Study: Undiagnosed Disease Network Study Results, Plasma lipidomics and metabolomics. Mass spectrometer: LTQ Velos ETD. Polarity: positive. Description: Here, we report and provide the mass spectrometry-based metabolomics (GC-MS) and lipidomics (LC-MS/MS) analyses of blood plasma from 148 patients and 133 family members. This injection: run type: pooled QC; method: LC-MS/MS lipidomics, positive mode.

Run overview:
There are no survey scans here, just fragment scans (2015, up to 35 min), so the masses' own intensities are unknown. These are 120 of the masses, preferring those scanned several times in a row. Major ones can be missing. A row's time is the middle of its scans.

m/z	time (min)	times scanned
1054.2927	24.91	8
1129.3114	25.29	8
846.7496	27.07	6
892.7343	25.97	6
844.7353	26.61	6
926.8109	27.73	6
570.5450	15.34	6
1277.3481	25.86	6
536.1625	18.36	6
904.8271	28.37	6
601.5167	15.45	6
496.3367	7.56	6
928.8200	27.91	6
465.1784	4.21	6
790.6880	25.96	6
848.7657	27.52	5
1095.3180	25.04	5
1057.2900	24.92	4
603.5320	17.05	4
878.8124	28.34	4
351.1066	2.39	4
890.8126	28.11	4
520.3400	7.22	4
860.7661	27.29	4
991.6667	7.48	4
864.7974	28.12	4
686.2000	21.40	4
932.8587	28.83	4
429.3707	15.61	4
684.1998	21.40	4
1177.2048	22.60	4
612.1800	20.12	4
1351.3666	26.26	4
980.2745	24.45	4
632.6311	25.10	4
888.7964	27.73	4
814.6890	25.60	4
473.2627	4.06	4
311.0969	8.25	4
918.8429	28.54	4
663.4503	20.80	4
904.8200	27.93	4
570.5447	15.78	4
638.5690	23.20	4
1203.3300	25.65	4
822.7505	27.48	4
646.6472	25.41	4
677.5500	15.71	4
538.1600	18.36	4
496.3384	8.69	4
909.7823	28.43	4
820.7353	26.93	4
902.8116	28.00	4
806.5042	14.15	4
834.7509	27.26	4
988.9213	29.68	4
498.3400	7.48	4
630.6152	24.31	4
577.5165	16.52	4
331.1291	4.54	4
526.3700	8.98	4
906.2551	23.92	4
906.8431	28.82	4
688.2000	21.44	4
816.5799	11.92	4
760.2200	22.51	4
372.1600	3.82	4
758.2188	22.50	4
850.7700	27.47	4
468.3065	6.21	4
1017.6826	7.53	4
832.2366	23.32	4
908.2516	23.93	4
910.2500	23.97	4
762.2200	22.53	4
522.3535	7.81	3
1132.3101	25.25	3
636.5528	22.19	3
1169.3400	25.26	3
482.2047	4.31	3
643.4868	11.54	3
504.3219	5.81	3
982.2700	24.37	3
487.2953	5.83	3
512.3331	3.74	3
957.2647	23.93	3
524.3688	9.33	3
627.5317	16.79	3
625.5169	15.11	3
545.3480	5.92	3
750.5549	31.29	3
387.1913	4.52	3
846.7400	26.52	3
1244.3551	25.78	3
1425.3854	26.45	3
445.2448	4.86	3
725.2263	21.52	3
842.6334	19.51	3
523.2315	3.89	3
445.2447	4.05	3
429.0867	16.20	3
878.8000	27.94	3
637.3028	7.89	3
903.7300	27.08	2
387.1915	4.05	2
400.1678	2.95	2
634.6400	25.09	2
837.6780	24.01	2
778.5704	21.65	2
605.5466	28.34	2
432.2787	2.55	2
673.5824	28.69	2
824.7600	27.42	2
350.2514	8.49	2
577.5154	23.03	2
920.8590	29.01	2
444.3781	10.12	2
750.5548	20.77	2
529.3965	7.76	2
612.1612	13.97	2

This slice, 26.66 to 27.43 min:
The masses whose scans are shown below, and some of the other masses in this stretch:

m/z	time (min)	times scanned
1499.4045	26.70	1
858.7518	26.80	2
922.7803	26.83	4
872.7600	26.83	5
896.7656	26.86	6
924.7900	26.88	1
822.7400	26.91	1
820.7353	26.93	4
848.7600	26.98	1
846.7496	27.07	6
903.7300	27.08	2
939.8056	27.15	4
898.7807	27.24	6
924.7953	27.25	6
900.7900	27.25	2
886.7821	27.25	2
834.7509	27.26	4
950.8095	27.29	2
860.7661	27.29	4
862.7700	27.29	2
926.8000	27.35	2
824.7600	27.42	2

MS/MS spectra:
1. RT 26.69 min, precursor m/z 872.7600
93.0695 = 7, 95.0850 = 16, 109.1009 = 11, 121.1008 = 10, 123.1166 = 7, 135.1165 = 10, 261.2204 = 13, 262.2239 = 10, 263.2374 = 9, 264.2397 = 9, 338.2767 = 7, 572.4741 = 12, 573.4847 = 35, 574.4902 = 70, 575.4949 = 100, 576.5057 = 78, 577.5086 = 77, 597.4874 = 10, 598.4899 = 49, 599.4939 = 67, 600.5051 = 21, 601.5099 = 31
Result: Tentative composition C55H100NO6+. The selected precursor is its M+2 isotope peak.

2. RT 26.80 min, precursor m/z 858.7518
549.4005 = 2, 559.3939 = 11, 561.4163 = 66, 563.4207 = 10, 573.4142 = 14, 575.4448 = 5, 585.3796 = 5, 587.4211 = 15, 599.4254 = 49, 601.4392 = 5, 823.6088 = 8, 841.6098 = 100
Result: The ion is C54H100NO6+. A better scan would help confirm this. Much of the strong signal is not assigned to this ion.

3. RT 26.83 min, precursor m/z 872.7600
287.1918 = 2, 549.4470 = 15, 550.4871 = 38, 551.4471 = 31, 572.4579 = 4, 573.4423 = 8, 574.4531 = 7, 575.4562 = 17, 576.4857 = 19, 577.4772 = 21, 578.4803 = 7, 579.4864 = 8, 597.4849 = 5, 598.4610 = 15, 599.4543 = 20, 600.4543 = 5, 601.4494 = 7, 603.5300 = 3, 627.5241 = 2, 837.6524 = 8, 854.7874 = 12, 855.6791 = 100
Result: Tentative composition C55H100NO6+. The selected precursor is its M+2 isotope peak.

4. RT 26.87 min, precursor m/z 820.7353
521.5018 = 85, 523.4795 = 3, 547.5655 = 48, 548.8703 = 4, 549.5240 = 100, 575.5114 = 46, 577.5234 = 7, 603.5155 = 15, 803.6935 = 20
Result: The ion is C51H98NO6+. Estimated probability 0.98. Likely class: Glycerolipids. A better scan would help confirm this.
Peaks:
549.5240 C36H69O3+

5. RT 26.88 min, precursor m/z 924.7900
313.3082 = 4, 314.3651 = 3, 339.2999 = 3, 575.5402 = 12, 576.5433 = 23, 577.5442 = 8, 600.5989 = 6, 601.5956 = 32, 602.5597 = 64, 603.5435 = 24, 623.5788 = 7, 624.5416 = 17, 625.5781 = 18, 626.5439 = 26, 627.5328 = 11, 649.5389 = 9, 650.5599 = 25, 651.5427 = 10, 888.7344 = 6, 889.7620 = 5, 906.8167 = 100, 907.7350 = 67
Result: Tentative composition C59H104NO6+. The selected precursor is its M+2 isotope peak.

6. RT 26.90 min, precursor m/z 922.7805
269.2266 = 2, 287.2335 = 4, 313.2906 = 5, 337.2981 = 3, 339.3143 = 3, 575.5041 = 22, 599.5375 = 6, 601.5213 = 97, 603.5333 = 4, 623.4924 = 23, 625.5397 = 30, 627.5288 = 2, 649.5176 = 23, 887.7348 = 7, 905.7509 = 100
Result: The ion is C59H104NO6+. Estimated probability 1.00. Likely class: Glycerolipids.
Peaks:
599.5375 C40H71O3+
601.5213 C42H67NO+•
603.5333 C39H71O4+
625.5397 C38H73O6+
649.5176 C43H69O4+

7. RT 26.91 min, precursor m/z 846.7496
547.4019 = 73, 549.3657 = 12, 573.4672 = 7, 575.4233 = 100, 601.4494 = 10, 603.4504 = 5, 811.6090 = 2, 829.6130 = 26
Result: Tentative composition C53H100NO6+. A better scan would help confirm this. Much of the strong signal is not assigned to this ion.

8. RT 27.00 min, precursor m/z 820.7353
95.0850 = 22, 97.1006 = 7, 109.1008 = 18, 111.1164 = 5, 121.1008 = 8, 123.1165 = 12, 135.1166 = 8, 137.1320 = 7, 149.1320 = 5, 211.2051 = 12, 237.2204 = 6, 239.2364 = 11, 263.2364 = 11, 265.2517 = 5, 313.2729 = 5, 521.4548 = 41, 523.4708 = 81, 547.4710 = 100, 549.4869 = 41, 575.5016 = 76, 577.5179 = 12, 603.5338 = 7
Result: [M+NH4]+ of TG 48:2, C51H94O6 (rule-based lipid annotation).
Peaks:
95.0850 C7H11+
97.1006 C7H13+
109.1008 C8H13+
111.1164 C8H15+
121.1008 C9H13+
123.1165 C9H15+
135.1166 C10H15+
137.1320 C10H17+
149.1320 C11H17+
211.2051 C14H27O+
237.2204 C16H29O+
239.2364 C16H31O+
263.2364 C18H31O+
265.2517 C18H33O+
313.2729 C19H37O3+
521.4548 C33H61O4+
523.4708 C33H63O4+
547.4710 C35H63O4+
549.4869 C35H65O4+
575.5016 C37H67O4+
577.5179 C37H69O4+
603.5338 C39H71O4+

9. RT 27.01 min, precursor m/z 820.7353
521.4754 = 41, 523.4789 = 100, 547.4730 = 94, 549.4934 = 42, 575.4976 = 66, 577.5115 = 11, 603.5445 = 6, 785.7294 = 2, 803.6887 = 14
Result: The ion is C51H98NO6+. A better scan would help confirm this.

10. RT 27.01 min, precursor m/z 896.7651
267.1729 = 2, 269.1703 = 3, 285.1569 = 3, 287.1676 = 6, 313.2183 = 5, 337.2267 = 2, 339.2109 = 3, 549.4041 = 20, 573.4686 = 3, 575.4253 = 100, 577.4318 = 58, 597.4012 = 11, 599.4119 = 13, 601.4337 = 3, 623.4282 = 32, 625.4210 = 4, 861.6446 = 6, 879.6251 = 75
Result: The ion is C57H102NO6+. A better scan would help confirm this.

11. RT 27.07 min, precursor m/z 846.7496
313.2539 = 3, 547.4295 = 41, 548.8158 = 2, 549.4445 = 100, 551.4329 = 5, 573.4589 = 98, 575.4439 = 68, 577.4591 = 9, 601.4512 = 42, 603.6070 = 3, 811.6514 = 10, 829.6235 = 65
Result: Tentative composition C53H100NO6+. Much of the strong signal is not assigned to this ion.

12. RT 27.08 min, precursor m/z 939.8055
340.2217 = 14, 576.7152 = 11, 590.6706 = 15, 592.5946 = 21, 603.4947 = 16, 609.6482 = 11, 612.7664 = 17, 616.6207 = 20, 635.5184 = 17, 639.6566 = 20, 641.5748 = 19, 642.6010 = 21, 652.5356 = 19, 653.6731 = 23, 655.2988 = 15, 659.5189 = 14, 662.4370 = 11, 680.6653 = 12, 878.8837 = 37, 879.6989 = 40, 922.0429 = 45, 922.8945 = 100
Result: The ion is C59H107N2O6+. This ion alone may not settle the call.

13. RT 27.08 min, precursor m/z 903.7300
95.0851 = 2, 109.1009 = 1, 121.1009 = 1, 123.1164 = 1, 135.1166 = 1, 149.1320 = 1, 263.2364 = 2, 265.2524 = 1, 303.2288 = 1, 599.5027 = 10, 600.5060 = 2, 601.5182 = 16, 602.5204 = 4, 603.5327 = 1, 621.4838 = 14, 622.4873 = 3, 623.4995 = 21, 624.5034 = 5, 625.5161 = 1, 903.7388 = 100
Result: Tentative composition C57H98NaO6+.

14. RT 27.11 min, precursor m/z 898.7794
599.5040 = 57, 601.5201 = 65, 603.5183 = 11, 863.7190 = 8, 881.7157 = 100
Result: [M+NH4]+ of TG 54:5, C57H100O6 (rule-based lipid annotation).
Peaks:
599.5040 C39H67O4+
601.5201 C39H69O4+
603.5183 C38H69NO4+•

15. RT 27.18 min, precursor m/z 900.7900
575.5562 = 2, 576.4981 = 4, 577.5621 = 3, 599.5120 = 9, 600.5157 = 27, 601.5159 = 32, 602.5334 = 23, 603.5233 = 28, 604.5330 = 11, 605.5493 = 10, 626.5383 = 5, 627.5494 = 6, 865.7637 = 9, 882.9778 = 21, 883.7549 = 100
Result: The ion is C57H104NO6+. The selected precursor is its M+2 isotope peak.

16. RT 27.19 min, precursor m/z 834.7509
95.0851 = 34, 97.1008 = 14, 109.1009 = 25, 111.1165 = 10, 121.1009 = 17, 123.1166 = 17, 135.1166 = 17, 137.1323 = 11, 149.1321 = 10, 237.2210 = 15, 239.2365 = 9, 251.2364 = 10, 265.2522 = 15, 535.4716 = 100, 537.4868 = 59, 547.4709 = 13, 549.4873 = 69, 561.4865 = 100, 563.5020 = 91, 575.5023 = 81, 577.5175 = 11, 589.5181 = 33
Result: Level 3: TG 49:2 | C52H96O6 | [M+NH4]+. Sum composition; the individual chains are not resolved.
Peaks:
95.0851 C7H11+
97.1008 C7H13+
109.1009 C8H13+
111.1165 C8H15+
121.1009 C9H13+
123.1166 C9H15+
135.1166 C10H15+
137.1323 C10H17+
149.1321 C11H17+
237.2210 C16H29O+
239.2365 C16H31O+
251.2364 C17H31O+
265.2522 C18H33O+
535.4716 C34H63O4+
537.4868 C34H65O4+
547.4709 C35H63O4+
549.4873 C35H65O4+
561.4865 C36H65O4+
563.5020 C36H67O4+
575.5023 C37H67O4+
577.5175 C37H69O4+
589.5181 C38H69O4+

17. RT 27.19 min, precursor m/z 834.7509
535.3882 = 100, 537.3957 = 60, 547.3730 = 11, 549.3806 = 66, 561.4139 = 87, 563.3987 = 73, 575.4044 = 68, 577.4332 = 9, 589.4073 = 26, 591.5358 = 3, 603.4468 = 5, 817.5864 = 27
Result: The ion is C52H100NO6+. A better scan would help confirm this. Much of the strong signal is not assigned to this ion.

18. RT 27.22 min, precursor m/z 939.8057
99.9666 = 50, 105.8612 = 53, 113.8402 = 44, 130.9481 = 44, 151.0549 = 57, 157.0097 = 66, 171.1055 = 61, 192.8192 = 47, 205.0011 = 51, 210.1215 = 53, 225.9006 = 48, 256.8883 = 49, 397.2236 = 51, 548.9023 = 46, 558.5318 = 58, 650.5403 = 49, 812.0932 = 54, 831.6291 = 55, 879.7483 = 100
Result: Tentative composition C59H107N2O6+. This ion alone may not settle the call.

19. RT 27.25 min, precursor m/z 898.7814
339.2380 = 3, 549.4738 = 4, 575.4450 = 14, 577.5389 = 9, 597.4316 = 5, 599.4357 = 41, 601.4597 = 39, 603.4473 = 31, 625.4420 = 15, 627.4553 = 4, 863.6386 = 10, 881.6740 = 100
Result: The ion is C57H104NO6+. A better scan would help confirm this. Much of the strong signal is not assigned to this ion.

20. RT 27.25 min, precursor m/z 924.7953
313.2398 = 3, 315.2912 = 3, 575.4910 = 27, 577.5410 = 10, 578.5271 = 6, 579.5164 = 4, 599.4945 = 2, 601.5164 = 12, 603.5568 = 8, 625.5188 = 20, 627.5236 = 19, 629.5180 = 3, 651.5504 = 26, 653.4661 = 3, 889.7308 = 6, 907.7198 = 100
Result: The ion is C59H106NO6+.

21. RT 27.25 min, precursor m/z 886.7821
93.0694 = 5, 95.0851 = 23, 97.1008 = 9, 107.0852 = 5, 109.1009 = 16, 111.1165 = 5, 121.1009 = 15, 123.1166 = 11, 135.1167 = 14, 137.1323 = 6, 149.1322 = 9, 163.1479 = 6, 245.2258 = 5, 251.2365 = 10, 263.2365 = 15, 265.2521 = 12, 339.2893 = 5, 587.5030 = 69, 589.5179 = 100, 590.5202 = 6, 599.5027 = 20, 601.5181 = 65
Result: [M+NH4]+ of TG 53:4, C56H100O6 (rule-based lipid annotation).
Peaks:
93.0694 C7H9+
95.0851 C7H11+
97.1008 C7H13+
107.0852 C8H11+
109.1009 C8H13+
111.1165 C8H15+
121.1009 C9H13+
123.1166 C9H15+
135.1167 C10H15+
137.1323 C10H17+
149.1322 C11H17+
163.1479 C12H19+
245.2258 C18H29+
251.2365 C17H31O+
263.2365 C18H31O+
265.2521 C18H33O+
339.2893 C21H39O3+
587.5030 C38H67O4+
589.5179 C38H69O4+
599.5027 C39H67O4+
601.5181 C39H69O4+

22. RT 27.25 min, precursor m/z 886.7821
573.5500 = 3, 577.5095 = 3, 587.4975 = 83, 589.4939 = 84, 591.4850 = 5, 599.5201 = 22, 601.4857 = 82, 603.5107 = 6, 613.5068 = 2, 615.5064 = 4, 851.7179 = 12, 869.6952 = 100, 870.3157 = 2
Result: Tentative composition C56H104NO6+. Much of the strong signal is not assigned to this ion.

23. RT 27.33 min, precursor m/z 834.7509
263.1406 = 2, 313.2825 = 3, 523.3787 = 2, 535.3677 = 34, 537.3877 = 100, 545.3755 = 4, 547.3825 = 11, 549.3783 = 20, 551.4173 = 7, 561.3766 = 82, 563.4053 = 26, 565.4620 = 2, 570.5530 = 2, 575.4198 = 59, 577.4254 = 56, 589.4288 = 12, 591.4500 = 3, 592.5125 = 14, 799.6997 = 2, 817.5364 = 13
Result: The ion is C52H100NO6+. A better scan would help confirm this. Much of the strong signal is not assigned to this ion.

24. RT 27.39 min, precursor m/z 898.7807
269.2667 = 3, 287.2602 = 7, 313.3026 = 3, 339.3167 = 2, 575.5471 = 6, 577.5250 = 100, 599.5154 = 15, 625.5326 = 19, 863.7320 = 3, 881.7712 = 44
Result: Tentative composition C57H104NO6+.

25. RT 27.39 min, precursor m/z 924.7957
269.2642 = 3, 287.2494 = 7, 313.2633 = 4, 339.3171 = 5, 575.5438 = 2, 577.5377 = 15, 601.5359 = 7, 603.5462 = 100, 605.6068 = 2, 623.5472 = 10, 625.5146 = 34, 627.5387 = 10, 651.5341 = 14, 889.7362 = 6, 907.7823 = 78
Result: Likely formula C59H102O6 ([M+NH4]+, ion C59H106NO6+). Estimated probability 0.70.
Peaks:
601.5359 C36H73O6+
603.5462 C43H71O+
625.5146 C41H69O4+
651.5341 C43H71O4+

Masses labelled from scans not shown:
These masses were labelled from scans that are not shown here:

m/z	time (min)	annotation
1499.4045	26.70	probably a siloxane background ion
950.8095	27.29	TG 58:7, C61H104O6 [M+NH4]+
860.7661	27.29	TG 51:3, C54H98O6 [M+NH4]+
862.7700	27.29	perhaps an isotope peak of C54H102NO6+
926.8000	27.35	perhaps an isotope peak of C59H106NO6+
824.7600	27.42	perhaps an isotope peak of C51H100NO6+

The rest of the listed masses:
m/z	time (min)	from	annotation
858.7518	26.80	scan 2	probably C54H100NO6+ (the spectrum may be mixed)
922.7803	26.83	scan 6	C59H104NO6+
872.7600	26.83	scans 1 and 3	perhaps an isotope peak of C55H100NO6+
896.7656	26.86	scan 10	probably C57H102NO6+
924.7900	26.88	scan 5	perhaps an isotope peak of C59H104NO6+
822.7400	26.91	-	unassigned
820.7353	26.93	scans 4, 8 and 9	TG 48:2, C51H94O6 [M+NH4]+
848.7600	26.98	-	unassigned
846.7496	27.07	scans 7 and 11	tentatively C53H100NO6+ (the spectrum may be mixed)
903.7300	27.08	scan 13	perhaps an isotope peak of C57H98NaO6+
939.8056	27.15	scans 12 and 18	probably C59H107N2O6+
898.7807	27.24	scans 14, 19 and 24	TG 54:5, C57H100O6 [M+NH4]+
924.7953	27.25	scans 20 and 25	probably C59H102O6 [M+NH4]+
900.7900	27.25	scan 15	perhaps an isotope peak of C57H104NO6+
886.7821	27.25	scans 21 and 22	TG 53:4, C56H100O6 [M+NH4]+
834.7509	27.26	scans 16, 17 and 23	TG 49:2, C52H96O6 [M+NH4]+